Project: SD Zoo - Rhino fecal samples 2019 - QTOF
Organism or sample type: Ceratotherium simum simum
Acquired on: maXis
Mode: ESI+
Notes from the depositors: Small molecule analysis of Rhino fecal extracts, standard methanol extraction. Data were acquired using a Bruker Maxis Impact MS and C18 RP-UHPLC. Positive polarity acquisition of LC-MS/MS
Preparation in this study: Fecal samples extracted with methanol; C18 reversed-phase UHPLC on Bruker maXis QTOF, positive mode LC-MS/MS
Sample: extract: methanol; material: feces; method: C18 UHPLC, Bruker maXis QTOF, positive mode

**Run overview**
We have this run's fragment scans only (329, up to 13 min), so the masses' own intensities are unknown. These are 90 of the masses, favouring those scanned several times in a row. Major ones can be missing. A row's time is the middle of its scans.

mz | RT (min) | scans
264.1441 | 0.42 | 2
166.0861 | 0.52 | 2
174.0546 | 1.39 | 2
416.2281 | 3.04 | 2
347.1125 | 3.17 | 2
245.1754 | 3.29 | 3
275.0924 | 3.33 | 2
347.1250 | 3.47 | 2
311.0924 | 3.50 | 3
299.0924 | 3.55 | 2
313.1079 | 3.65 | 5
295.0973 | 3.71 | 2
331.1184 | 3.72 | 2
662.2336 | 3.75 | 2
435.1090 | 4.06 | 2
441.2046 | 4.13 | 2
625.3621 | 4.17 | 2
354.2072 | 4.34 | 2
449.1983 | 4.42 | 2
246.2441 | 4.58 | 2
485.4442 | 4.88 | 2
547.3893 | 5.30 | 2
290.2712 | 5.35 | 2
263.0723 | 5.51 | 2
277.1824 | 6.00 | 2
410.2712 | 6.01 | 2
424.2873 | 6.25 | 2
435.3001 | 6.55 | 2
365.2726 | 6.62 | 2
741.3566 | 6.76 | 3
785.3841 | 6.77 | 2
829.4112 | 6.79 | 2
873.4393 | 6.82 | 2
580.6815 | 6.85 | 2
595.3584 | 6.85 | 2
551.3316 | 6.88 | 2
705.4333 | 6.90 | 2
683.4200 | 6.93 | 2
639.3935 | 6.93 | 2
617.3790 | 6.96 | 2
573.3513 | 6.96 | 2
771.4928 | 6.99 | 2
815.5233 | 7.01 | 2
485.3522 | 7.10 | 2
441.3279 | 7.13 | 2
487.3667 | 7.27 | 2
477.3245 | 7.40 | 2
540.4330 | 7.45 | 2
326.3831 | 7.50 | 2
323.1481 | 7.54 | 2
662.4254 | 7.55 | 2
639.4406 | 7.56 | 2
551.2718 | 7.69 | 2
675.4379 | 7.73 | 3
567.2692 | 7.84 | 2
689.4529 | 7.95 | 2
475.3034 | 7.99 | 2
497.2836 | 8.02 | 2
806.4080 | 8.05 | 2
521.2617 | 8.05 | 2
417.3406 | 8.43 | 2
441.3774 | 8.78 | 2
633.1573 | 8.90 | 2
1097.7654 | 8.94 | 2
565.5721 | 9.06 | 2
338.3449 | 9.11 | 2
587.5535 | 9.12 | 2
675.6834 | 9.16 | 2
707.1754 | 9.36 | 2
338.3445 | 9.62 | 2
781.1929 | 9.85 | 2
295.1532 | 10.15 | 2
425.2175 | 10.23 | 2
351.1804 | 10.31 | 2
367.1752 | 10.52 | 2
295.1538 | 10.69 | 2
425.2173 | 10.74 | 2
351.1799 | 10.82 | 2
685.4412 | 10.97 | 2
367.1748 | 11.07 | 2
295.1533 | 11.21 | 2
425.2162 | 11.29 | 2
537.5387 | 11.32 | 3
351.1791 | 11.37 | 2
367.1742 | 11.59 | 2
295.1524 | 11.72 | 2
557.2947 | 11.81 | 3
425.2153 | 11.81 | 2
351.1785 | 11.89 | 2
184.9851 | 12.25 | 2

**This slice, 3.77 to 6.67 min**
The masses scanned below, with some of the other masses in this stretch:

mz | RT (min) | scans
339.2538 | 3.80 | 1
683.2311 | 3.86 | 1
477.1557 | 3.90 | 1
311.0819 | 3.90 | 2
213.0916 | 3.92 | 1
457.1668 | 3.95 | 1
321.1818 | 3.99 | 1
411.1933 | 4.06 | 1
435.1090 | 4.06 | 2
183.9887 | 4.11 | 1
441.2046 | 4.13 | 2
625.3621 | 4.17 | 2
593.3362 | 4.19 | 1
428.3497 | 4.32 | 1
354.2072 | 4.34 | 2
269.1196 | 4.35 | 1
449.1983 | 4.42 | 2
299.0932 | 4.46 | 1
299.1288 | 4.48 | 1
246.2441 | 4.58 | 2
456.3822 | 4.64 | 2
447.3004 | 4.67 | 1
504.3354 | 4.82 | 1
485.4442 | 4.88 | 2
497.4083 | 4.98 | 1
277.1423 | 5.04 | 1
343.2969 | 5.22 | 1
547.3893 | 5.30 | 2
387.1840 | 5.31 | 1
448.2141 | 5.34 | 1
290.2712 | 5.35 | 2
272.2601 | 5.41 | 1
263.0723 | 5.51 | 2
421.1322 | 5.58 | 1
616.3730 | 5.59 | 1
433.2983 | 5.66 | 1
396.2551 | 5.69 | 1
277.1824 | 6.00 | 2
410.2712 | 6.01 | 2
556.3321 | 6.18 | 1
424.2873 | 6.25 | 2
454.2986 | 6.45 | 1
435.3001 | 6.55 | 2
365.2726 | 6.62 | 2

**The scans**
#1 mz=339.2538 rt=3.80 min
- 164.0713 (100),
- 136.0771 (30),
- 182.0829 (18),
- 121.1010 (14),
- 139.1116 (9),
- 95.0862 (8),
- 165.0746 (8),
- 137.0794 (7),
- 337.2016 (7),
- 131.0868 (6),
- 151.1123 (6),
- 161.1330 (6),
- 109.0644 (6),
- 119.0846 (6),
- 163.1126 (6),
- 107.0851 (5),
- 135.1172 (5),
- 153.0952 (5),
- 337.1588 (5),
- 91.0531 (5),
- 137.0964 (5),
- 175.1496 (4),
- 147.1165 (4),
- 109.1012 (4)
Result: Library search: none. No formula scored well. By mass alone: 163.1126 C11H15O+, 161.1330 C12H17+, 136.0771 C8H10NO+, 135.1172 C10H15+, 131.0868 C10H11+, 121.1010 C9H13+, 95.0862 C7H11+.

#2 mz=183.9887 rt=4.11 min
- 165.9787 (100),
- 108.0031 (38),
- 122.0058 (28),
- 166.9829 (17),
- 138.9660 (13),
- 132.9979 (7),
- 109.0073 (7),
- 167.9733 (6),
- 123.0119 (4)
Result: [M+H]+ of C7H5NOS2; best candidate, uncertain: 2-hydroxysulfanyl-1,3-benzothiazole, OSc1nc2ccccc2s1.
Candidates for C7H5NOS2 [M+H]+, with the chance of each:
  2-hydroxysulfanyl-1,3-benzothiazole, OSc1nc2ccccc2s1 60%
  other 40%
Assigned peaks:
  122.0058 = C6H4NS+
  165.9787 = C7H4NS2+

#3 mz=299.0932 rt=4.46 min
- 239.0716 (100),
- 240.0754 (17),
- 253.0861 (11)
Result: C17H15O5+; most likely C17H14O5 as [M+H]+. No structure assigned.
Candidates for C17H14O5 [M+H]+, with the chance of each:
  3-(1,8-dihydroxy-9-oxo-10H-anthracen-2-yl)propanoic acid, O=C(O)CCc1ccc2c(c1O)C(=O)c1c(O)cccc1C2 12%
  other 88%
Assigned peaks:
  239.0716 = C15H11O3+
  253.0861 = C16H13O3+

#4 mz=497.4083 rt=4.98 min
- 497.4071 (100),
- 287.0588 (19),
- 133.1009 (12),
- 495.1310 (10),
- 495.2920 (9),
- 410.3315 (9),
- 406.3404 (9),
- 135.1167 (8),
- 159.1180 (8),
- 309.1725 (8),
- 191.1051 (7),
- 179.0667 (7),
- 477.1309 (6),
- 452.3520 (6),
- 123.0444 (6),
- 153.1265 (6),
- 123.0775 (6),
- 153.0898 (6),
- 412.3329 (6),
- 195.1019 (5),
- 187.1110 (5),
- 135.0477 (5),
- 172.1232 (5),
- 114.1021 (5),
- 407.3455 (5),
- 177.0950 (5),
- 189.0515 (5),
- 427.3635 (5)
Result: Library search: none. No formula scored well. Neutral losses: C2H7N to 452.3520. By mass alone: 159.1180 C12H15+, 135.1167 C10H15+, 133.1009 C10H13+.

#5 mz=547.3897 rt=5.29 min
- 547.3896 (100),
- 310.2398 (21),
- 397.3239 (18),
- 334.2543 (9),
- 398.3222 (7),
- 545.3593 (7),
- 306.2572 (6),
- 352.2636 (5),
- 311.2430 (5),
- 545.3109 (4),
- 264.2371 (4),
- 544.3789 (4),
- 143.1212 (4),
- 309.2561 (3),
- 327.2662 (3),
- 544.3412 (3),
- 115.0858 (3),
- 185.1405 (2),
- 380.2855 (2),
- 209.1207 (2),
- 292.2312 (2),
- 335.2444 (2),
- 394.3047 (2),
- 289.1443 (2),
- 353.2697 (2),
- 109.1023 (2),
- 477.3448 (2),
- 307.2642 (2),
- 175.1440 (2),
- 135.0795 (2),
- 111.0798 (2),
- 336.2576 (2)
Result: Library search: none. No formula scored well. By mass alone: 115.0858 C5H11N2O+, 109.1023 C8H13+.

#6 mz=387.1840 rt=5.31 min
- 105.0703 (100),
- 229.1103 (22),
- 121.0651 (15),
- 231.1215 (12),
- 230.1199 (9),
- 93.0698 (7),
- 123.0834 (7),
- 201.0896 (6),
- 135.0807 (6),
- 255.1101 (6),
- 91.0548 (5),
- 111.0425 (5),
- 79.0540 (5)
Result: C22H27O6+; most likely C22H26O6 as [M+H]+. No structure assigned.
Candidates for C22H26O6 [M+H]+, with the chance of each:
  Cc1ccc(C2OC3COC(c4ccc(C)cc4)OC3C(C(O)CO)O2)cc1 51%
  Cc1ccc(C2OCC(C3OC(c4ccc(C)cc4)OC3C(O)CO)O2)cc1 5%
  Cc1ccc(C2OCC(C(O)C(O)C3COC(c4ccc(C)cc4)O3)O2)cc1 4%
  other 40%
Assigned peaks:
  79.0540 = C6H7+
  91.0548 = C7H7+
  93.0698 = C7H9+
  105.0703 = C8H9+
  121.0651 = C8H9O+
  135.0807 = C9H11O+
  201.0896 = C13H13O2+
  231.1215 = C11H19O5+

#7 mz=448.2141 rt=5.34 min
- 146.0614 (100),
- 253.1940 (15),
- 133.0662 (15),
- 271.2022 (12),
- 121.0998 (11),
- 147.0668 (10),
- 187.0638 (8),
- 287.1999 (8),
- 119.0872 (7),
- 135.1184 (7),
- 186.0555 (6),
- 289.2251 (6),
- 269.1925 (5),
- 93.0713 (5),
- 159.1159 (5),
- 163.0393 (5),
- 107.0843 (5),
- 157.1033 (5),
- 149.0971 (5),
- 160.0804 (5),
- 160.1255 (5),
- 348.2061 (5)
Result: Ion formula probably C27H30NO5+. This scan alone may not settle the call.
Assigned peaks:
  133.0662 = C9H9O+
  146.0614 = C9H8NO+
  149.0971 = C10H13O+
  159.1159 = C12H15+
  163.0393 = C9H7O3+
  186.0555 = C11H8NO2+
  253.1940 = C19H25+

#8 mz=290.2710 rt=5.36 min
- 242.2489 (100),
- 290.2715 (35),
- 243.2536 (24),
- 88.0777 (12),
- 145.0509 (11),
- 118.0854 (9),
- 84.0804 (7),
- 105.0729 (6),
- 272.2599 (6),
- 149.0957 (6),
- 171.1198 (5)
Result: C16H36NO3+; most likely C16H35NO3 as [M+H]+. No structure assigned. Class: Organonitrogen compounds.
Candidates for C16H35NO3 [M+H]+, with the chance of each:
  N,N-bis(2-hydroxyethyl)dodecan-1-amine oxide, CCCCCCCCCCCC[N+]([O-])(CCO)CCO 46%
  other 54%
Assigned peaks:
  84.0804 = C5H10N+
  118.0854 = C5H12NO2+
  242.2489 = C15H32NO+
  272.2599 = C16H34NO2+
  290.2715 = C16H36NO3+ (precursor)

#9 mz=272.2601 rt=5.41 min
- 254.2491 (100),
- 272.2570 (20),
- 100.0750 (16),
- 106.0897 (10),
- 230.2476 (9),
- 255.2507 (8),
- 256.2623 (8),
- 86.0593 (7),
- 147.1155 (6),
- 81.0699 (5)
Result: C16H34NO2+; most likely C16H33NO2 as [M+H]+. No structure assigned.
Candidates for C16H33NO2 [M+H]+, with the chance of each:
  CCCCCCCCCCCCN1CCOC(O)C1 (in silico) 11%
  other 89%
Assigned peaks:
  81.0699 = C6H9+
  86.0593 = C4H8NO+
  100.0750 = C5H10NO+
  230.2476 = C14H32NO+
  254.2491 = C16H32NO+
  272.2570 = C16H34NO2+ (precursor)

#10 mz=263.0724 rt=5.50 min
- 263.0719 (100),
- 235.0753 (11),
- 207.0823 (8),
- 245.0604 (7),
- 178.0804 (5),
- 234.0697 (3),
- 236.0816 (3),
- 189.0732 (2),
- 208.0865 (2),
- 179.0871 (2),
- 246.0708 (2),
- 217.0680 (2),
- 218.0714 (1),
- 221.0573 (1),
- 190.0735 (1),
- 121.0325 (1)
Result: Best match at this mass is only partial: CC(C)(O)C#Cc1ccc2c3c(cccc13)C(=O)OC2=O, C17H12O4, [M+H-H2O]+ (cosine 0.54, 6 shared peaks). No formula scored well. Neutral losses: CH2O2 to 217.0680, C2H2O3 to 189.0732.

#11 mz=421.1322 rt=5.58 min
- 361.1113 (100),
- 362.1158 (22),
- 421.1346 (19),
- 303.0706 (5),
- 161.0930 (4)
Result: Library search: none. Tentative formulas, best first: C15H26NaO12+ 0.29. Neutral losses: C2H4O2 to 361.1113.

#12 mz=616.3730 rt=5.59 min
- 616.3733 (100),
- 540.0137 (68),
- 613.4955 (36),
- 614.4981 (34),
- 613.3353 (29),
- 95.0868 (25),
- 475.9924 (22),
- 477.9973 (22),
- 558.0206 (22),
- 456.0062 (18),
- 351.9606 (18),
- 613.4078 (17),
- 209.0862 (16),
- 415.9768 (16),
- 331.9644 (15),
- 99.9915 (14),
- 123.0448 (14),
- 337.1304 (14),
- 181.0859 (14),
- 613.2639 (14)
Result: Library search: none. No formula scored well. By mass alone: 123.0448 C7H7O2+, 95.0868 C7H11+.

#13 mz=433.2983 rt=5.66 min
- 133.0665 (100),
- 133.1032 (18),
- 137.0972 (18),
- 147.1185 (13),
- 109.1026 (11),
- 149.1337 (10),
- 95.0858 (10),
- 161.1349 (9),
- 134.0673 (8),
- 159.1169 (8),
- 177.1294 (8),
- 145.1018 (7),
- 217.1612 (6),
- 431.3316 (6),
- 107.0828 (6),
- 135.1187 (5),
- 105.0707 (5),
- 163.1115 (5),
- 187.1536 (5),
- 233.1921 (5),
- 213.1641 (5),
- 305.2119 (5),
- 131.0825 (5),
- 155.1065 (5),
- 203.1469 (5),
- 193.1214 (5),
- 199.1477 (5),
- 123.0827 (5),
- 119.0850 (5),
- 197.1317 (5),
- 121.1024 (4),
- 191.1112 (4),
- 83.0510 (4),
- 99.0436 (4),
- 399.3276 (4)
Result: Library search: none. No formula scored well. By mass alone: 159.1169 C12H15+, 149.1337 C11H17+, 145.1018 C11H13+, 137.0972 C9H13O+, 109.1026 C8H13+, 105.0707 C8H9+, 95.0858 C7H11+.

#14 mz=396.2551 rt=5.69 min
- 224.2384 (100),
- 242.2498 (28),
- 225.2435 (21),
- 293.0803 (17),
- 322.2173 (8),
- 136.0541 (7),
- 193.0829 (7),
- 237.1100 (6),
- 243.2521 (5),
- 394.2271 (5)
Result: Ion formula probably C18H39NO6P+.
Assigned peaks:
  224.2384 = C15H30N+
  242.2498 = C15H32NO+

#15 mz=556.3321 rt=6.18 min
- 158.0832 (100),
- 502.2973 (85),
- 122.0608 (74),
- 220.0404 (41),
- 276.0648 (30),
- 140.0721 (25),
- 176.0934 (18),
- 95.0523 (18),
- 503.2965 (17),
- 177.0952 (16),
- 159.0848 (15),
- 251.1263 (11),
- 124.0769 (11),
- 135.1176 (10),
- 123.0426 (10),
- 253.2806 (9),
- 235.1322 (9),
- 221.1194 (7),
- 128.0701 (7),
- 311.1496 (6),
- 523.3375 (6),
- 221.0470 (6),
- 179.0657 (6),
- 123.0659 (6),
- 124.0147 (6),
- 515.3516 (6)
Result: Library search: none. No formula scored well. By mass alone: 135.1176 C10H15+, 124.0769 C7H10NO+, 122.0608 C7H8NO+.

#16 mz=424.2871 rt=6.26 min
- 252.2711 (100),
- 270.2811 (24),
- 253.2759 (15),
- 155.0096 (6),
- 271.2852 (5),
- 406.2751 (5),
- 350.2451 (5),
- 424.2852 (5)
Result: C20H43NO6P+; most likely C20H42NO6P as [M+H]+. No structure assigned. Some main peaks are unassigned, so the spectrum may be mixed.

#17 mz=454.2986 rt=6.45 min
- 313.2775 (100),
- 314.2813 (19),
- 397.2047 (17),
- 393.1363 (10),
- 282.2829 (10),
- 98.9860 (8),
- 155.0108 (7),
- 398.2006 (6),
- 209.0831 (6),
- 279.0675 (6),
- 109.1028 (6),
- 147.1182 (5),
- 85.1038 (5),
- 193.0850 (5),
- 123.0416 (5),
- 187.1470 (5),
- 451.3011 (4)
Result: Ion formula probably C28H40NO4+. This scan alone may not settle the call.
Assigned peaks:
  147.1182 = C11H15+
  187.1470 = C14H19+
  193.0850 = C11H13O3+

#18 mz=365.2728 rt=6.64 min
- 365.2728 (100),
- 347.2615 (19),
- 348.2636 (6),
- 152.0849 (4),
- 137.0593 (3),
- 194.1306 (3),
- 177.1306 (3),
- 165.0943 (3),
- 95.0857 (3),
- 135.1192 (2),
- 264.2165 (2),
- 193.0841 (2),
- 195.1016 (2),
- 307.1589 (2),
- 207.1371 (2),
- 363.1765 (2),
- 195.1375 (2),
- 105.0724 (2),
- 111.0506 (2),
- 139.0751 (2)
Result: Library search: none. No formula scored well. Neutral losses: H2O to 347.2615. By mass alone: 95.0857 C7H11+.

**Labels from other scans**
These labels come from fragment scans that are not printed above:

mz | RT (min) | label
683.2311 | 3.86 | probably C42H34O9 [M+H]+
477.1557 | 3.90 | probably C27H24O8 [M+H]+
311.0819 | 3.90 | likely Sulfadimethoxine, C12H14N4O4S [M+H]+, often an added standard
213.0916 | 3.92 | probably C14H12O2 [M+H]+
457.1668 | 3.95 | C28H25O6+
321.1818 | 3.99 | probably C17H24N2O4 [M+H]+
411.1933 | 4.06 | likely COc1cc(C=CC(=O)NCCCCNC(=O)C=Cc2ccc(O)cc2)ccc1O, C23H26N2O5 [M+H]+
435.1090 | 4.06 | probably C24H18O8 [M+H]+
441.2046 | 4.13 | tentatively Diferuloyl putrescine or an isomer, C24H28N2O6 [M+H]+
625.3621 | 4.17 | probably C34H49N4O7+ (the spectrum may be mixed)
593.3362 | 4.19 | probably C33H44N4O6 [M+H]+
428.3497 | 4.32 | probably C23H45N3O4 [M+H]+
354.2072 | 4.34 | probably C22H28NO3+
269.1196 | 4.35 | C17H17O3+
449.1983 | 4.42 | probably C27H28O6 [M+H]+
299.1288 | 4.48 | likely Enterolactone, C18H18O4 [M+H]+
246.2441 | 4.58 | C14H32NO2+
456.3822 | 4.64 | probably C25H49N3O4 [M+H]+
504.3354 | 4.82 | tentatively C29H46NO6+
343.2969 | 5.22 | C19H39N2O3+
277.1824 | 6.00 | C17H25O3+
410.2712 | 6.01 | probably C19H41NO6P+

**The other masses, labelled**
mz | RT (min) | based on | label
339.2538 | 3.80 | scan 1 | unknown
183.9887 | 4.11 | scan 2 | tentatively 2-hydroxysulfanyl-1,3-benzothiazole, C7H5NOS2 [M+H]+, usually a lab contaminant
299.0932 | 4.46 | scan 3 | probably C17H14O5 [M+H]+
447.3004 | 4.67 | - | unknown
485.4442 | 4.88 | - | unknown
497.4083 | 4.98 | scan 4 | unknown
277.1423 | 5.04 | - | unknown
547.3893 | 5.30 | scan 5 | unknown
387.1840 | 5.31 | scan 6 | probably C22H26O6 [M+H]+
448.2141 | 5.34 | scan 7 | tentatively C27H30NO5+
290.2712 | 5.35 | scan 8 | probably C16H35NO3 [M+H]+
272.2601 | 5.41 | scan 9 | probably C16H33NO2 [M+H]+
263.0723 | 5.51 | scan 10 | unknown
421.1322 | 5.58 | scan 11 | unknown
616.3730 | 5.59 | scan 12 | unknown
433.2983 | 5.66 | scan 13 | unknown
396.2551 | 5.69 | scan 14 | tentatively C18H39NO6P+
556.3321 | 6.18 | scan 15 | unknown
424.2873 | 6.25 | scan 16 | probably C20H42NO6P [M+H]+ (the spectrum may be mixed)
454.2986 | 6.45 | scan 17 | tentatively C28H40NO4+
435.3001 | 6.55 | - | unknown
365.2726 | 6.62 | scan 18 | unknown